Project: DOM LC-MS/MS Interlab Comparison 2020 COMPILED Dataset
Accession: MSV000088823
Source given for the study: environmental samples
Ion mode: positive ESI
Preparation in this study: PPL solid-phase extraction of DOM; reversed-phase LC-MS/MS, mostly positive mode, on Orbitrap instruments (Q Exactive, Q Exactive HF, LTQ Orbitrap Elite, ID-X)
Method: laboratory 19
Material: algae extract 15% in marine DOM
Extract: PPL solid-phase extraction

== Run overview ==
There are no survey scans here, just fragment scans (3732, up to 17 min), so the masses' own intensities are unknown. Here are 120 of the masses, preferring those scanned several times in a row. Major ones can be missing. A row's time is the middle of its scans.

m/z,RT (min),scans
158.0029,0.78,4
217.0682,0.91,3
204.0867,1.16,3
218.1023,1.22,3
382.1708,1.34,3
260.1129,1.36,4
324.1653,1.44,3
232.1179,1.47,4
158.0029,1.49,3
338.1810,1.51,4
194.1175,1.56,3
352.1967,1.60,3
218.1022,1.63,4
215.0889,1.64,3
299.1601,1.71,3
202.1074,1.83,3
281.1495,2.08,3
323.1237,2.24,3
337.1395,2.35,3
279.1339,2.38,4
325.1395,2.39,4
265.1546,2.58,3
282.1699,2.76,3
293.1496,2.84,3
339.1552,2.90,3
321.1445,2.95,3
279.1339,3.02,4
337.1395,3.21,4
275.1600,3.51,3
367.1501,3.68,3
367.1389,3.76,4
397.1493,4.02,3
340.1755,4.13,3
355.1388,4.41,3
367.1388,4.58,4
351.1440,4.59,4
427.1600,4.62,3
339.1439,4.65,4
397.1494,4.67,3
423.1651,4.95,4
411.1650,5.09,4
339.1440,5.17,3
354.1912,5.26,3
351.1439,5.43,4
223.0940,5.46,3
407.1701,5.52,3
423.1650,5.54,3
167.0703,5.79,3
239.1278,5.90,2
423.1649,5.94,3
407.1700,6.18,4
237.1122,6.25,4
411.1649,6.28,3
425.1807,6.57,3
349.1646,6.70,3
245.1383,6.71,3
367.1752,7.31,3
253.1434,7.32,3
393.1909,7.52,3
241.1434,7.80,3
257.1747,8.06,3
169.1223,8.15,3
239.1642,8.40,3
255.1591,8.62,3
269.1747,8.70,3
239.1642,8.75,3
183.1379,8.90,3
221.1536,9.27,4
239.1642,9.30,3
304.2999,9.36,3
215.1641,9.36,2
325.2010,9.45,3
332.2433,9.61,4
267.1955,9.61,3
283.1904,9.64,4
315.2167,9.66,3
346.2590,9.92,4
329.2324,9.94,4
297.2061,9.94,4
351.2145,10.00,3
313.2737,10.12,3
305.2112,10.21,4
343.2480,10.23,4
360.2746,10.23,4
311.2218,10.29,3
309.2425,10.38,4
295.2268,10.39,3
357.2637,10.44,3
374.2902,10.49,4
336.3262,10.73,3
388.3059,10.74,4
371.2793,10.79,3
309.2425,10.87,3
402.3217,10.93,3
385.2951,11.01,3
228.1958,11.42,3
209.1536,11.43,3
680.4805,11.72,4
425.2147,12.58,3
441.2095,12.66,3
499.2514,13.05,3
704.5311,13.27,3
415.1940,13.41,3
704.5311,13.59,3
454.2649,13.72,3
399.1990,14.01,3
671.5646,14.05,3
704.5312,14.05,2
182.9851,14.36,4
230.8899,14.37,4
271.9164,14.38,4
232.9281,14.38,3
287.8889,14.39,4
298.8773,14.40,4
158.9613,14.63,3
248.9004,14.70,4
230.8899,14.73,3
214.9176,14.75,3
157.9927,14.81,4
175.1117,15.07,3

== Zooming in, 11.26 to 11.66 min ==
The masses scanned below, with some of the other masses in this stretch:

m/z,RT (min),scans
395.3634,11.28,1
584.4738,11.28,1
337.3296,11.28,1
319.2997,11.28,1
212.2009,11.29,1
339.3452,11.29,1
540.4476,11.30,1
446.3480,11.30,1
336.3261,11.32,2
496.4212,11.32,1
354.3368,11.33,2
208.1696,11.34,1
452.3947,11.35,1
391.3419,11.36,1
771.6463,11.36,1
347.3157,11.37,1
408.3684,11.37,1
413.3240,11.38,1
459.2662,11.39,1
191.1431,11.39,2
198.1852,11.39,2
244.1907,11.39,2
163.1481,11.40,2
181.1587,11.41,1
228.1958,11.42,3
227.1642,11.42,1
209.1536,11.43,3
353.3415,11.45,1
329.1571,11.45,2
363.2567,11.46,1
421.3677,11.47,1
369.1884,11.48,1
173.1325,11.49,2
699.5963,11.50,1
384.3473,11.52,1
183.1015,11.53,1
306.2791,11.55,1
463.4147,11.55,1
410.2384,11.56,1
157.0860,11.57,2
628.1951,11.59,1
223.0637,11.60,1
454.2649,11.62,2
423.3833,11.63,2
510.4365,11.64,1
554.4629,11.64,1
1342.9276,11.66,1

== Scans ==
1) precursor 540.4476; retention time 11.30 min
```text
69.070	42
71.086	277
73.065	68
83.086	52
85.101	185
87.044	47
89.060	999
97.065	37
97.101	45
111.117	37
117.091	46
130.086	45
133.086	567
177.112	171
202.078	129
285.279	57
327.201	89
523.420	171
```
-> Tentatively CCCCCCCCCCCCCCOCCOCCOCCOCCOCCOCCOCCO or a related isomer (C28H58O8, [M+NH4]+). Likely class: Organooxygen compounds.
Fragment ions: 69.070 = C5H9+ | 71.086 = C5H11+ | 73.065 = C4H9O+ | 83.086 = C6H11+ | 85.101 = C6H13+ | 87.044 = C4H7O2+ | 97.101 = C7H13+ | 117.091 = C6H13O2+ | 285.279 = C18H37O2+ | 327.201 = C14H31O8+ | 523.420 = C28H59O8+ (loss of NH3)

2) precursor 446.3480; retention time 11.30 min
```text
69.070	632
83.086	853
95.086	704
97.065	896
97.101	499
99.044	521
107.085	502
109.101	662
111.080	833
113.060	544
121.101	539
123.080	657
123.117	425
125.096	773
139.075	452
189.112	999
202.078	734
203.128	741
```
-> Best ion formula, uncertain: C24H48NO6+.
Fragment ions: 69.070 = C5H9+ | 83.086 = C6H11+ | 95.086 = C7H11+ | 97.065 = C6H9O+ | 97.101 = C7H13+ | 99.044 = C5H7O2+ | 107.085 = C8H11+ | 109.101 = C8H13+ | 111.080 = C7H11O+ | 113.060 = C6H9O2+ | 123.117 = C9H15+ | 125.096 = C8H13O+ | 139.075 = C8H11O2+ | 189.112 = C9H17O4+ | 203.128 = C10H19O4+

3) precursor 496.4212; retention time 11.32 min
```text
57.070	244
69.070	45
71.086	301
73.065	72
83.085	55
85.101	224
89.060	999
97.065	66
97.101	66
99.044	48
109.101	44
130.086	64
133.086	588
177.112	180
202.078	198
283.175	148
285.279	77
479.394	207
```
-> Tentatively 3,6,9,12,15,18-Hexaoxadotriacontan-1-ol, CCCCCCCCCCCCCCOCCOCCOCCOCCOCCOCCO or a related isomer (C26H54O7, [M+NH4]+). Likely class: Organooxygen compounds.
Fragment ions: 57.070 = C4H9+ | 69.070 = C5H9+ | 71.086 = C5H11+ | 73.065 = C4H9O+ | 83.085 = C6H11+ | 85.101 = C6H13+ | 97.065 = C6H9O+ | 97.101 = C7H13+ | 99.044 = C5H7O2+ | 109.101 = C8H13+ | 283.175 = C12H27O7+ | 479.394 = C26H55O7+ (loss of NH3)

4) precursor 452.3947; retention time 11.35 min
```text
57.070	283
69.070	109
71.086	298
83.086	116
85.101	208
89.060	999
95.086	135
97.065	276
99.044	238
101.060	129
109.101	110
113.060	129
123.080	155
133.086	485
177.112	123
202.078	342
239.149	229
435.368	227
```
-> Best ion formula, uncertain: C24H54NO6+.
Candidates for C24H50O6 [M+NH4]+, with the chance of each: CCCCCCCCCCCCCCOCCOCCOCCOCCOCCO, p=0.33 | not listed, p=0.67
Fragment ions: 57.070 = C4H9+ | 69.070 = C5H9+ | 71.086 = C5H11+ | 83.086 = C6H11+ | 85.101 = C6H13+ | 95.086 = C7H11+ | 97.065 = C6H9O+ | 99.044 = C5H7O2+ | 101.060 = C5H9O2+ | 109.101 = C8H13+ | 113.060 = C6H9O2+ | 239.149 = C10H23O6+ | 435.368 = C24H51O6+ (loss of NH3)

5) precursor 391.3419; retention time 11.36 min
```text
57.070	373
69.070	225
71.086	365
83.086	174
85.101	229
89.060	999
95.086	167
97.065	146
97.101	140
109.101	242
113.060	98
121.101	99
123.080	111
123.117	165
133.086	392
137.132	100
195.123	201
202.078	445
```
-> Likely formula C22H46O5 ([M+H]+, ion C22H47O5+).
Candidates for C22H46O5 [M+H]+, with the chance of each: 2-[2-[2-(2-tetradecoxyethoxy)ethoxy]ethoxy]ethanol, CCCCCCCCCCCCCCOCCOCCOCCOCCO, p=0.57 | not listed, p=0.43
Fragment ions: 57.070 = C4H9+ | 69.070 = C5H9+ | 71.086 = C5H11+ | 83.086 = C6H11+ | 85.101 = C6H13+ | 95.086 = C7H11+ | 97.065 = C6H9O+ | 97.101 = C7H13+ | 109.101 = C8H13+ | 113.060 = C6H9O2+ | 123.117 = C9H15+ | 137.132 = C10H17+ | 195.123 = C8H19O5+ (loss of C14H28)

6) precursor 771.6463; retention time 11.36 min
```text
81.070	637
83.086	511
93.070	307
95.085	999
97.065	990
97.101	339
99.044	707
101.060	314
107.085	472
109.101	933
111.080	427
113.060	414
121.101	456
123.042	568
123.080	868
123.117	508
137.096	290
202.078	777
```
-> Low-mass fragments fit 137.096 C9H13O+, 123.117 C9H15+, 113.060 C6H9O2+, 111.080 C7H11O+, 109.101 C8H13+, 107.085 C8H11+, 101.060 C5H9O2+, 99.044 C5H7O2+, 97.101 C7H13+, 97.065 C6H9O+, 95.085 C7H11+, 93.070 C7H9+, 83.086 C6H11+, 81.070 C6H9+.

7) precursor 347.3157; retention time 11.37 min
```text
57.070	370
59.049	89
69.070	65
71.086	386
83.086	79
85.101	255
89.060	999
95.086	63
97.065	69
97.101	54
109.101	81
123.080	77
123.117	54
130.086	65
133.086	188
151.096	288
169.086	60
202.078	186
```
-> Tentatively 2-[2-(2-tetradecoxyethoxy)ethoxy]ethanol, CCCCCCCCCCCCCCOCCOCCOCCO or a related isomer (C20H42O4, [M+H]+). Likely class: Organooxygen compounds.
Candidates for C20H42O4 [M+H]+, with the chance of each: 2-[2-(2-tetradecoxyethoxy)ethoxy]ethanol, CCCCCCCCCCCCCCOCCOCCOCCO, p=0.47 | not listed, p=0.53
Fragment ions: 57.070 = C4H9+ | 59.049 = C3H7O+ | 69.070 = C5H9+ | 71.086 = C5H11+ | 83.086 = C6H11+ | 85.101 = C6H13+ | 95.086 = C7H11+ | 97.065 = C6H9O+ | 97.101 = C7H13+ | 109.101 = C8H13+ | 123.117 = C9H15+ | 151.096 = C6H15O4+ (loss of C14H28)

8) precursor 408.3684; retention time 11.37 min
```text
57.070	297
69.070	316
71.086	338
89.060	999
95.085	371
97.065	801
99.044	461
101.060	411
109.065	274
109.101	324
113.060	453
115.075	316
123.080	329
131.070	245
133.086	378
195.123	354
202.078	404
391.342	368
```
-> Elutes with scan 5, and the two masses fit one molecule, C22H46O5, as [M+H]+ there and [M+NH4]+ here. Tentatively 2-[2-[2-(2-tetradecoxyethoxy)ethoxy]ethoxy]ethanol, CCCCCCCCCCCCCCOCCOCCOCCOCCO or a related isomer (C22H46O5, [M+NH4]+).
Candidates for C22H46O5 [M+NH4]+, with the chance of each: 2-[2-[2-(2-tetradecoxyethoxy)ethoxy]ethoxy]ethanol, CCCCCCCCCCCCCCOCCOCCOCCOCCO, p=0.42 | not listed, p=0.58
Fragment ions: 57.070 = C4H9+ | 69.070 = C5H9+ | 71.086 = C5H11+ | 95.085 = C7H11+ | 97.065 = C6H9O+ | 99.044 = C5H7O2+ | 101.060 = C5H9O2+ | 109.065 = C7H9O+ | 109.101 = C8H13+ | 113.060 = C6H9O2+ | 115.075 = C6H11O2+ | 131.070 = C6H11O3+ | 195.123 = C8H19O5+ | 391.342 = C22H47O5+ (loss of NH3)

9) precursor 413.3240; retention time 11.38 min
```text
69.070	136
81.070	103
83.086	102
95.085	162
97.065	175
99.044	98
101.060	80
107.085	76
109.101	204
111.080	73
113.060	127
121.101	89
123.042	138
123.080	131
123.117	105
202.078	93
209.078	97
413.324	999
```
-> Appears at about the same time as scan 8, and the two masses fit one molecule, C22H46O5, as [M+NH4]+ there and [M+Na]+ here. Tentatively 2-[2-[2-(2-tetradecoxyethoxy)ethoxy]ethoxy]ethanol, CCCCCCCCCCCCCCOCCOCCOCCOCCO or a related isomer (C22H46O5, [M+Na]+). Likely class: Organooxygen compounds. This ion alone may not settle the call.
Fragment ions: 69.070 = C5H9+ | 81.070 = C6H9+ | 83.086 = C6H11+ | 95.085 = C7H11+ | 97.065 = C6H9O+ | 99.044 = C5H7O2+ | 101.060 = C5H9O2+ | 107.085 = C8H11+ | 109.101 = C8H13+ | 111.080 = C7H11O+ | 113.060 = C6H9O2+ | 123.117 = C9H15+ | 413.324 = C22H46NaO5+ precursor

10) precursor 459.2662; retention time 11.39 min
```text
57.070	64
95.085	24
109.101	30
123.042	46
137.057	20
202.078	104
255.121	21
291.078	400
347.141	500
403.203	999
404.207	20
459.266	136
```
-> Best ion formula, uncertain: C27H40O4P+.
Fragment ions: 57.070 = C4H9+ | 291.078 = C15H16O4P+ (loss of C12H24) | 347.141 = C19H24O4P+ (loss of C8H16) | 403.203 = C23H32O4P+ (loss of C4H8) | 459.266 = C27H40O4P+ precursor

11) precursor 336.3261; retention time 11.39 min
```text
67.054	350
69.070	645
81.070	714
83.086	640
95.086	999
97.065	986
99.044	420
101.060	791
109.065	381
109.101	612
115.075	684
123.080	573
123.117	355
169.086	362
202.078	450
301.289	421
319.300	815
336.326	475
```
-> Likely formula C22H41NO ([M+H]+, ion C22H42NO+).
Fragment ions: 67.054 = C5H7+ | 69.070 = C5H9+ | 81.070 = C6H9+ | 83.086 = C6H11+ | 95.086 = C7H11+ | 97.065 = C6H9O+ | 109.065 = C7H9O+ | 109.101 = C8H13+ | 123.117 = C9H15+ | 301.289 = C22H37+ (loss of H2O + NH3) | 319.300 = C22H39O+ (loss of NH3) | 336.326 = C22H42NO+ precursor

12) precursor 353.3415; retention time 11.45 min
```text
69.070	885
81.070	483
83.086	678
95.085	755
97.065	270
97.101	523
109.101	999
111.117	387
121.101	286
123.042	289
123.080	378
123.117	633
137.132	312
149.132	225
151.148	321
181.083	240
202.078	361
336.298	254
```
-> Likely formula C23H44O2 ([M+H]+, ion C23H45O2+).
Fragment ions: 69.070 = C5H9+ | 81.070 = C6H9+ | 83.086 = C6H11+ | 95.085 = C7H11+ | 97.065 = C6H9O+ | 97.101 = C7H13+ | 109.101 = C8H13+ | 111.117 = C8H15+ | 123.117 = C9H15+ | 137.132 = C10H17+ | 149.132 = C11H17+ | 151.148 = C11H19+

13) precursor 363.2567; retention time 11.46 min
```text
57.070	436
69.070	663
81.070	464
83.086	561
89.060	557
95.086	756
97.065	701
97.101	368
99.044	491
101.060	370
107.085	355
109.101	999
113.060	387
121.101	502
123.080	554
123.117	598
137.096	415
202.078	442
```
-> Tentative formulas, best first: C19H39O4S+, score 0.29. Low-mass fragments fit 137.096 C9H13O+, 123.117 C9H15+, 113.060 C6H9O2+, 109.101 C8H13+, 107.085 C8H11+, 101.060 C5H9O2+, 99.044 C5H7O2+, 97.101 C7H13+, 97.065 C6H9O+, 95.086 C7H11+, 89.060 C4H9O2+, 83.086 C6H11+, 81.070 C6H9+, 69.070 C5H9+, 57.070 C4H9+. Often a marker: 89.060 (polyethylene glycol unit); isomers are possible.

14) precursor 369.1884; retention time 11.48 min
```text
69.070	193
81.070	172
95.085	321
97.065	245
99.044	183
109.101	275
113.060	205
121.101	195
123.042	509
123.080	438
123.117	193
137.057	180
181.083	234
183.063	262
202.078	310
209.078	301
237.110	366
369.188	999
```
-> Likely formula C17H30O7 ([M+Na]+, ion C17H30NaO7+). This scan alone may not settle the call.
Fragment ions: 69.070 = C5H9+ | 81.070 = C6H9+ | 95.085 = C7H11+ | 97.065 = C6H9O+ | 99.044 = C5H7O2+ | 109.101 = C8H13+ | 113.060 = C6H9O2+ | 123.042 = C5H8NaO2+ | 123.117 = C9H15+ | 137.057 = C6H10NaO2+ | 181.083 = C8H14NaO3+ (loss of C9H16O4) | 183.063 = C7H12NaO4+ (loss of C10H18O3) | 209.078 = C9H14NaO4+ (loss of C8H16O3) | 237.110 = C11H18NaO4+ (loss of C6H12O3) | 369.188 = C17H30NaO7+ precursor

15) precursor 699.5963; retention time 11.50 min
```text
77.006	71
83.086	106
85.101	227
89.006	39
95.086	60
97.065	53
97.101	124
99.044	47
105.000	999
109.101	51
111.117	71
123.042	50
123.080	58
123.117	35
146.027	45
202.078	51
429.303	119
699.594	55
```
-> Best ion formula, uncertain: C42H83O5S+.
Candidates for C42H82O5S [M+H]+, with the chance of each: octadecyl 3-(3-octadecoxy-3-oxopropyl)sulfinylpropanoate, CCCCCCCCCCCCCCCCCCOC(=O)CCS(=O)CCC(=O)OCCCCCCCCCCCCCCCCCC, p=0.23 | CC(C)CCCCCCCCCCCCCCCOC(=O)CC[S+]([O-])CCC(=O)OCCCCCCCCCCCCCCCC(C)C (in silico), p=0.03 | not listed, p=0.74
Fragment ions: 77.006 = C2H5OS+ | 83.086 = C6H11+ | 85.101 = C6H13+ | 95.086 = C7H11+ | 97.065 = C6H9O+ | 97.101 = C7H13+ | 99.044 = C5H7O2+ | 105.000 = C3H5O2S+ | 109.101 = C8H13+ | 111.117 = C8H15+ | 429.303 = C24H45O4S+ | 699.594 = C42H83O5S+ precursor

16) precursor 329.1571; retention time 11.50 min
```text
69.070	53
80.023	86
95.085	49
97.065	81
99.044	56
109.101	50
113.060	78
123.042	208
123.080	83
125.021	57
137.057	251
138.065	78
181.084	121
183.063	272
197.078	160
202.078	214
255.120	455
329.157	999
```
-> Likely formula C14H26O7 ([M+Na]+, ion C14H26NaO7+).
Fragment ions: 69.070 = C5H9+ | 95.085 = C7H11+ | 97.065 = C6H9O+ | 99.044 = C5H7O2+ | 109.101 = C8H13+ | 113.060 = C6H9O2+ | 123.042 = C5H8NaO2+ | 125.021 = C4H6NaO3+ | 137.057 = C6H10NaO2+ (loss of C8H16O5) | 181.084 = C8H14NaO3+ (loss of C6H12O4) | 183.063 = C7H12NaO4+ (loss of C7H14O3) | 197.078 = C8H14NaO4+ (loss of C6H12O3) | 255.120 = C11H20NaO5+ (loss of C3H6O2) | 329.157 = C14H26NaO7+ precursor

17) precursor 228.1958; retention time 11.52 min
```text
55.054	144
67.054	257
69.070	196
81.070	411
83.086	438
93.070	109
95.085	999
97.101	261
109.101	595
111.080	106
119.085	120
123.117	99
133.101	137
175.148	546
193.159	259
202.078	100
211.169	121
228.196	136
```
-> Ion formula C13H26NO2+; adduct and structure open.
Fragment ions: 55.054 = C4H7+ (loss of C9H19NO2) | 67.054 = C5H7+ (loss of C8H19NO2) | 69.070 = C5H9+ (loss of C8H17NO2) | 81.070 = C6H9+ (loss of C7H17NO2) | 83.086 = C6H11+ (loss of C7H15NO2) | 93.070 = C7H9+ | 95.085 = C7H11+ (loss of C6H15NO2) | 97.101 = C7H13+ (loss of C6H13NO2) | 109.101 = C8H13+ (loss of C5H13NO2) | 111.080 = C7H11O+ (loss of C6H15NO) | 119.085 = C9H11+ | 123.117 = C9H15+ (loss of C4H11NO2) | 133.101 = C10H13+ | 175.148 = C13H19+ (loss of 2 H2O + NH3) | 193.159 = C13H21O+ (loss of H2O + NH3) | 211.169 = C13H23O2+ (loss of NH3) | 228.196 = C13H26NO2+ precursor

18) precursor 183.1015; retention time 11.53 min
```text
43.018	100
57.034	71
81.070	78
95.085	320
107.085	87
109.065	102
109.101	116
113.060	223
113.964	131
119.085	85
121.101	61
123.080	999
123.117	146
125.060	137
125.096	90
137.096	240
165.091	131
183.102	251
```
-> Likely formula C10H14O3 ([M+H]+, ion C10H15O3+).
Fragment ions: 43.018 = C2H3O+ (loss of C8H12O2) | 57.034 = C3H5O+ (loss of C7H10O2) | 81.070 = C6H9+ (loss of C4H6O3) | 95.085 = C7H11+ (loss of C3H4O3) | 107.085 = C8H11+ (loss of C2H4O3) | 109.065 = C7H9O+ (loss of C3H6O2) | 109.101 = C8H13+ (loss of C2H2O3) | 113.060 = C6H9O2+ (loss of C4H6O) | 119.085 = C9H11+ (loss of CH2O2 + H2O) | 125.060 = C7H9O2+ (loss of C3H6O) | 125.096 = C8H13O+ (loss of C2H2O2) | 137.096 = C9H13O+ (loss of CH2O2) | 165.091 = C10H13O2+ (loss of H2O) | 183.102 = C10H15O3+ precursor

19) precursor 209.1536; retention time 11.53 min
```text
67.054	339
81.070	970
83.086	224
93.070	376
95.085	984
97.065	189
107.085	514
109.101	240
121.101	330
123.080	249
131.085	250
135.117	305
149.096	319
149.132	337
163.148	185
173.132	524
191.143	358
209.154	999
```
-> Ion formula C13H21O2+; adduct and structure open.
Fragment ions: 67.054 = C5H7+ (loss of C8H14O2) | 81.070 = C6H9+ (loss of C7H12O2) | 83.086 = C6H11+ (loss of C7H10O2) | 93.070 = C7H9+ (loss of C6H12O2) | 95.085 = C7H11+ (loss of C6H10O2) | 97.065 = C6H9O+ (loss of C7H12O) | 107.085 = C8H11+ (loss of C5H10O2) | 109.101 = C8H13+ (loss of C5H8O2) | 131.085 = C10H11+ | 135.117 = C10H15+ (loss of C3H6O2) | 149.096 = C10H13O+ (loss of C3H8O) | 149.132 = C11H17+ (loss of C2H4O2) | 163.148 = C12H19+ (loss of CH2O2) | 173.132 = C13H17+ (loss of 2 H2O) | 191.143 = C13H19O+ (loss of H2O) | 209.154 = C13H21O2+ precursor

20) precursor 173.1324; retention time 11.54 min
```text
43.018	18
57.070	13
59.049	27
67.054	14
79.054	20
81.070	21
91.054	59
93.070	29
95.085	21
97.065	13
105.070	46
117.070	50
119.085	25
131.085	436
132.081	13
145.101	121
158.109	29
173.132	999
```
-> Ion formula C13H17+; adduct and structure open.
Fragment ions: 79.054 = C6H7+ (loss of C7H10) | 81.070 = C6H9+ (loss of C7H8) | 91.054 = C7H7+ (loss of C6H10) | 93.070 = C7H9+ (loss of C6H8) | 95.085 = C7H11+ (loss of C6H6) | 105.070 = C8H9+ (loss of C5H8) | 117.070 = C9H9+ (loss of C4H8) | 119.085 = C9H11+ (loss of C4H6) | 131.085 = C10H11+ (loss of C3H6) | 145.101 = C11H13+ (loss of C2H4) | 173.132 = C13H17+ precursor

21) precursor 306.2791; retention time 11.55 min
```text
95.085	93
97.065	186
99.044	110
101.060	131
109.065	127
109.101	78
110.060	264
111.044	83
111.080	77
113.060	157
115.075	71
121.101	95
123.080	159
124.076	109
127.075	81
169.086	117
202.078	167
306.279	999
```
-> [M+H]+ of C20H35NO; probably 4-(tetradecylamino)phenol, CCCCCCCCCCCCCCNc1ccc(O)cc1 or a near isomer.
Candidates for C20H35NO [M+H]+, with the chance of each: 4-(tetradecylamino)phenol, CCCCCCCCCCCCCCNc1ccc(O)cc1, p=0.20 | 4-(12-methyltridecylamino)phenol, CC(C)CCCCCCCCCCCNc1ccc(O)cc1, p=0.05 | CCCCCCCCCCCCCNc1ccc(OC)cc1, p=0.03 | not listed, p=0.72
Fragment ions: 95.085 = C7H11+ | 97.065 = C6H9O+ | 109.065 = C7H9O+ (loss of C13H27N) | 109.101 = C8H13+ (loss of C12H23NO) | 110.060 = C6H8NO+ (loss of C14H28) | 111.080 = C7H11O+ (loss of C13H25N) | 124.076 = C7H10NO+ (loss of C13H26) | 306.279 = C20H36NO+ precursor

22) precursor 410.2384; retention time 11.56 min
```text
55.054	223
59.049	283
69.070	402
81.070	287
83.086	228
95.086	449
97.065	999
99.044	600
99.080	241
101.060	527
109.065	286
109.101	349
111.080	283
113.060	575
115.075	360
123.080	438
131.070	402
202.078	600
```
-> Likely formula C18H32O9 ([M+NH4]+, ion C18H36NO9+).
Fragment ions: 55.054 = C4H7+ | 59.049 = C3H7O+ | 69.070 = C5H9+ | 81.070 = C6H9+ | 83.086 = C6H11+ | 95.086 = C7H11+ | 97.065 = C6H9O+ | 99.044 = C5H7O2+ | 99.080 = C6H11O+ | 101.060 = C5H9O2+ | 109.065 = C7H9O+ | 109.101 = C8H13+ | 111.080 = C7H11O+ | 113.060 = C6H9O2+ | 115.075 = C6H11O2+ | 131.070 = C6H11O3+

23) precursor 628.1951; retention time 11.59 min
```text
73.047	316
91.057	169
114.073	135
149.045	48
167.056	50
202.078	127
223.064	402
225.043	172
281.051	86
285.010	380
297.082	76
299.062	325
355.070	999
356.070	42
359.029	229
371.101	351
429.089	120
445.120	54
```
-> Reads as siloxane background ion.

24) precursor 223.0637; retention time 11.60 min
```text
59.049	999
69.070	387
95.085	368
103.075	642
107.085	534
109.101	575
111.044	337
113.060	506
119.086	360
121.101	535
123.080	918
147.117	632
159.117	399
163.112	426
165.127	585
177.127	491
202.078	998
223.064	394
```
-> Low-mass fragments fit 119.086 C9H11+, 113.060 C6H9O2+, 107.085 C8H11+, 103.075 C5H11O2+, 95.085 C7H11+, 69.070 C5H9+, 59.049 C3H7O+.

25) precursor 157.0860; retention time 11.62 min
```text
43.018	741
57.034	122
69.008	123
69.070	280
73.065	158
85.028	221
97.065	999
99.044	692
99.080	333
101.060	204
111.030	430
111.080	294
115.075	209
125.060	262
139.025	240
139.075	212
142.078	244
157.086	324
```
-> Ion formula C8H13O3+; adduct and structure open.
Fragment ions: 43.018 = C2H3O+ (loss of C6H10O2) | 57.034 = C3H5O+ (loss of C5H8O2) | 69.070 = C5H9+ (loss of C3H4O3) | 73.065 = C4H9O+ (loss of C4H4O2) | 85.028 = C4H5O2+ (loss of C4H8O) | 97.065 = C6H9O+ (loss of C2H4O2) | 99.044 = C5H7O2+ (loss of C3H6O) | 99.080 = C6H11O+ (loss of C2H2O2) | 101.060 = C5H9O2+ (loss of C3H4O) | 111.080 = C7H11O+ (loss of CH2O2) | 115.075 = C6H11O2+ (loss of C2H2O) | 125.060 = C7H9O2+ (loss of CH4O) | 139.075 = C8H11O2+ (loss of H2O) | 157.086 = C8H13O3+ precursor

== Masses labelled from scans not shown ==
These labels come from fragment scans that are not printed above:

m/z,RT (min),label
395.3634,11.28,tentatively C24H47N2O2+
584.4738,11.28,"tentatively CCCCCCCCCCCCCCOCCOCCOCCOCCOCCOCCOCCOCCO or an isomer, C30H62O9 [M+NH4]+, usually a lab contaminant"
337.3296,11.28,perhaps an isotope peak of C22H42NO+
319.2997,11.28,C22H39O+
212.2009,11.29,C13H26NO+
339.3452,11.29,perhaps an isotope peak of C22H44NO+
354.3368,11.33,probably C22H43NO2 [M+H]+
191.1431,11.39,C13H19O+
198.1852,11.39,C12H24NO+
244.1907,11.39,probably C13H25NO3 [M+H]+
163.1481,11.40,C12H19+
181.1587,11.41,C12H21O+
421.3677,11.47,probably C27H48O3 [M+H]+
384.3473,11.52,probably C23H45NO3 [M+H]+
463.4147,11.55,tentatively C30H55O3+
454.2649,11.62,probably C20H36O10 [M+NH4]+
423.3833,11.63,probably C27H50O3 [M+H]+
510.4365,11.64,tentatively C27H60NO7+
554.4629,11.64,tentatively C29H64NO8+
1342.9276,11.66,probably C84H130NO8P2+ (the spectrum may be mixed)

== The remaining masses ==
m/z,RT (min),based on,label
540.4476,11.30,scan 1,"tentatively CCCCCCCCCCCCCCOCCOCCOCCOCCOCCOCCOCCO or an isomer, C28H58O8 [M+NH4]+, usually a lab contaminant"
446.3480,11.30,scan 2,tentatively C24H48NO6+
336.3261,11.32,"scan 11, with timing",probably [M+H-H2O]+ of the molecule that gives 354.3368 (C22H43NO2)
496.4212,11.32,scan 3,"tentatively 3,6,9,12,15,18-Hexaoxadotriacontan-1-ol or an isomer, C26H54O7 [M+NH4]+, usually a lab contaminant"
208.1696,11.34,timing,probably [M+H-2H2O]+ of the molecule that gives 244.1907 (C13H25NO3)
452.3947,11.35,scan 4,"tentatively C24H54NO6+, in a PEG-type series, so probably a contaminant"
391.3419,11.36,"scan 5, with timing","probably [M+H]+ of the molecule that gives 408.3684 (C22H46O5), usually a lab contaminant"
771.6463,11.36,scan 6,no label
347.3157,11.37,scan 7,"tentatively 2-[2-(2-tetradecoxyethoxy)ethoxy]ethanol or an isomer, C20H42O4 [M+H]+, usually a lab contaminant"
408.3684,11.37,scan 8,"tentatively 2-[2-[2-(2-tetradecoxyethoxy)ethoxy]ethoxy]ethanol or an isomer, C22H46O5 [M+NH4]+, usually a lab contaminant"
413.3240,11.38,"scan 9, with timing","probably [M+Na]+ of the molecule that gives 408.3684 (C22H46O5), usually a lab contaminant"
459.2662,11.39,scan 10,tentatively C27H40O4P+
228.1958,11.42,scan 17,C13H26NO2+
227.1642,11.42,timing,probably [M+H-NH3]+ of the molecule that gives 244.1907 (C13H25NO3)
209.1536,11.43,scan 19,C13H21O2+
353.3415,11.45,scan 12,probably C23H44O2 [M+H]+
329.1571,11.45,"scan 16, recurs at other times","probably C14H26O7 [M+Na]+ (perhaps background, or a peak's tail)"
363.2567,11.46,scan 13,no label
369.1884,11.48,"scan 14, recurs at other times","probably C17H30O7 [M+Na]+ (perhaps background, or a peak's tail)"
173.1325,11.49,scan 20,C13H17+
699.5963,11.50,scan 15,tentatively C42H83O5S+
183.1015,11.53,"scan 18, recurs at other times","probably C10H14O3 [M+H]+ (perhaps background, or a peak's tail)"
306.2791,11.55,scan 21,"likely 4-(tetradecylamino)phenol or an isomer, C20H35NO [M+H]+"
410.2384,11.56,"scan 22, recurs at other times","probably C18H32O9 [M+NH4]+ (perhaps background, or a peak's tail)"
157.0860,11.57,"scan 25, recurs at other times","C8H13O3+ (perhaps background, or a peak's tail)"
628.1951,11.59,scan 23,probably a siloxane background ion
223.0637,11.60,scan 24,no label

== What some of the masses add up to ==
- At 11.33 min, 2 masses probably come from one molecule, C22H43NO2: 354.3368 [M+H]+ and 336.3261 [M+H-H2O]+.
- At 11.37 min, 3 masses probably come from one molecule, tentatively 2-[2-[2-(2-tetradecoxyethoxy)ethoxy]ethoxy]ethanol or an isomer (C22H46O5), usually a lab contaminant: 408.3684 [M+NH4]+, 391.3419 [M+H]+ and 413.3240 [M+Na]+.
- At 11.39 min, 3 masses probably come from one molecule, C13H25NO3: 244.1907 [M+H]+, 208.1696 [M+H-2H2O]+ and 227.1642 [M+H-NH3]+.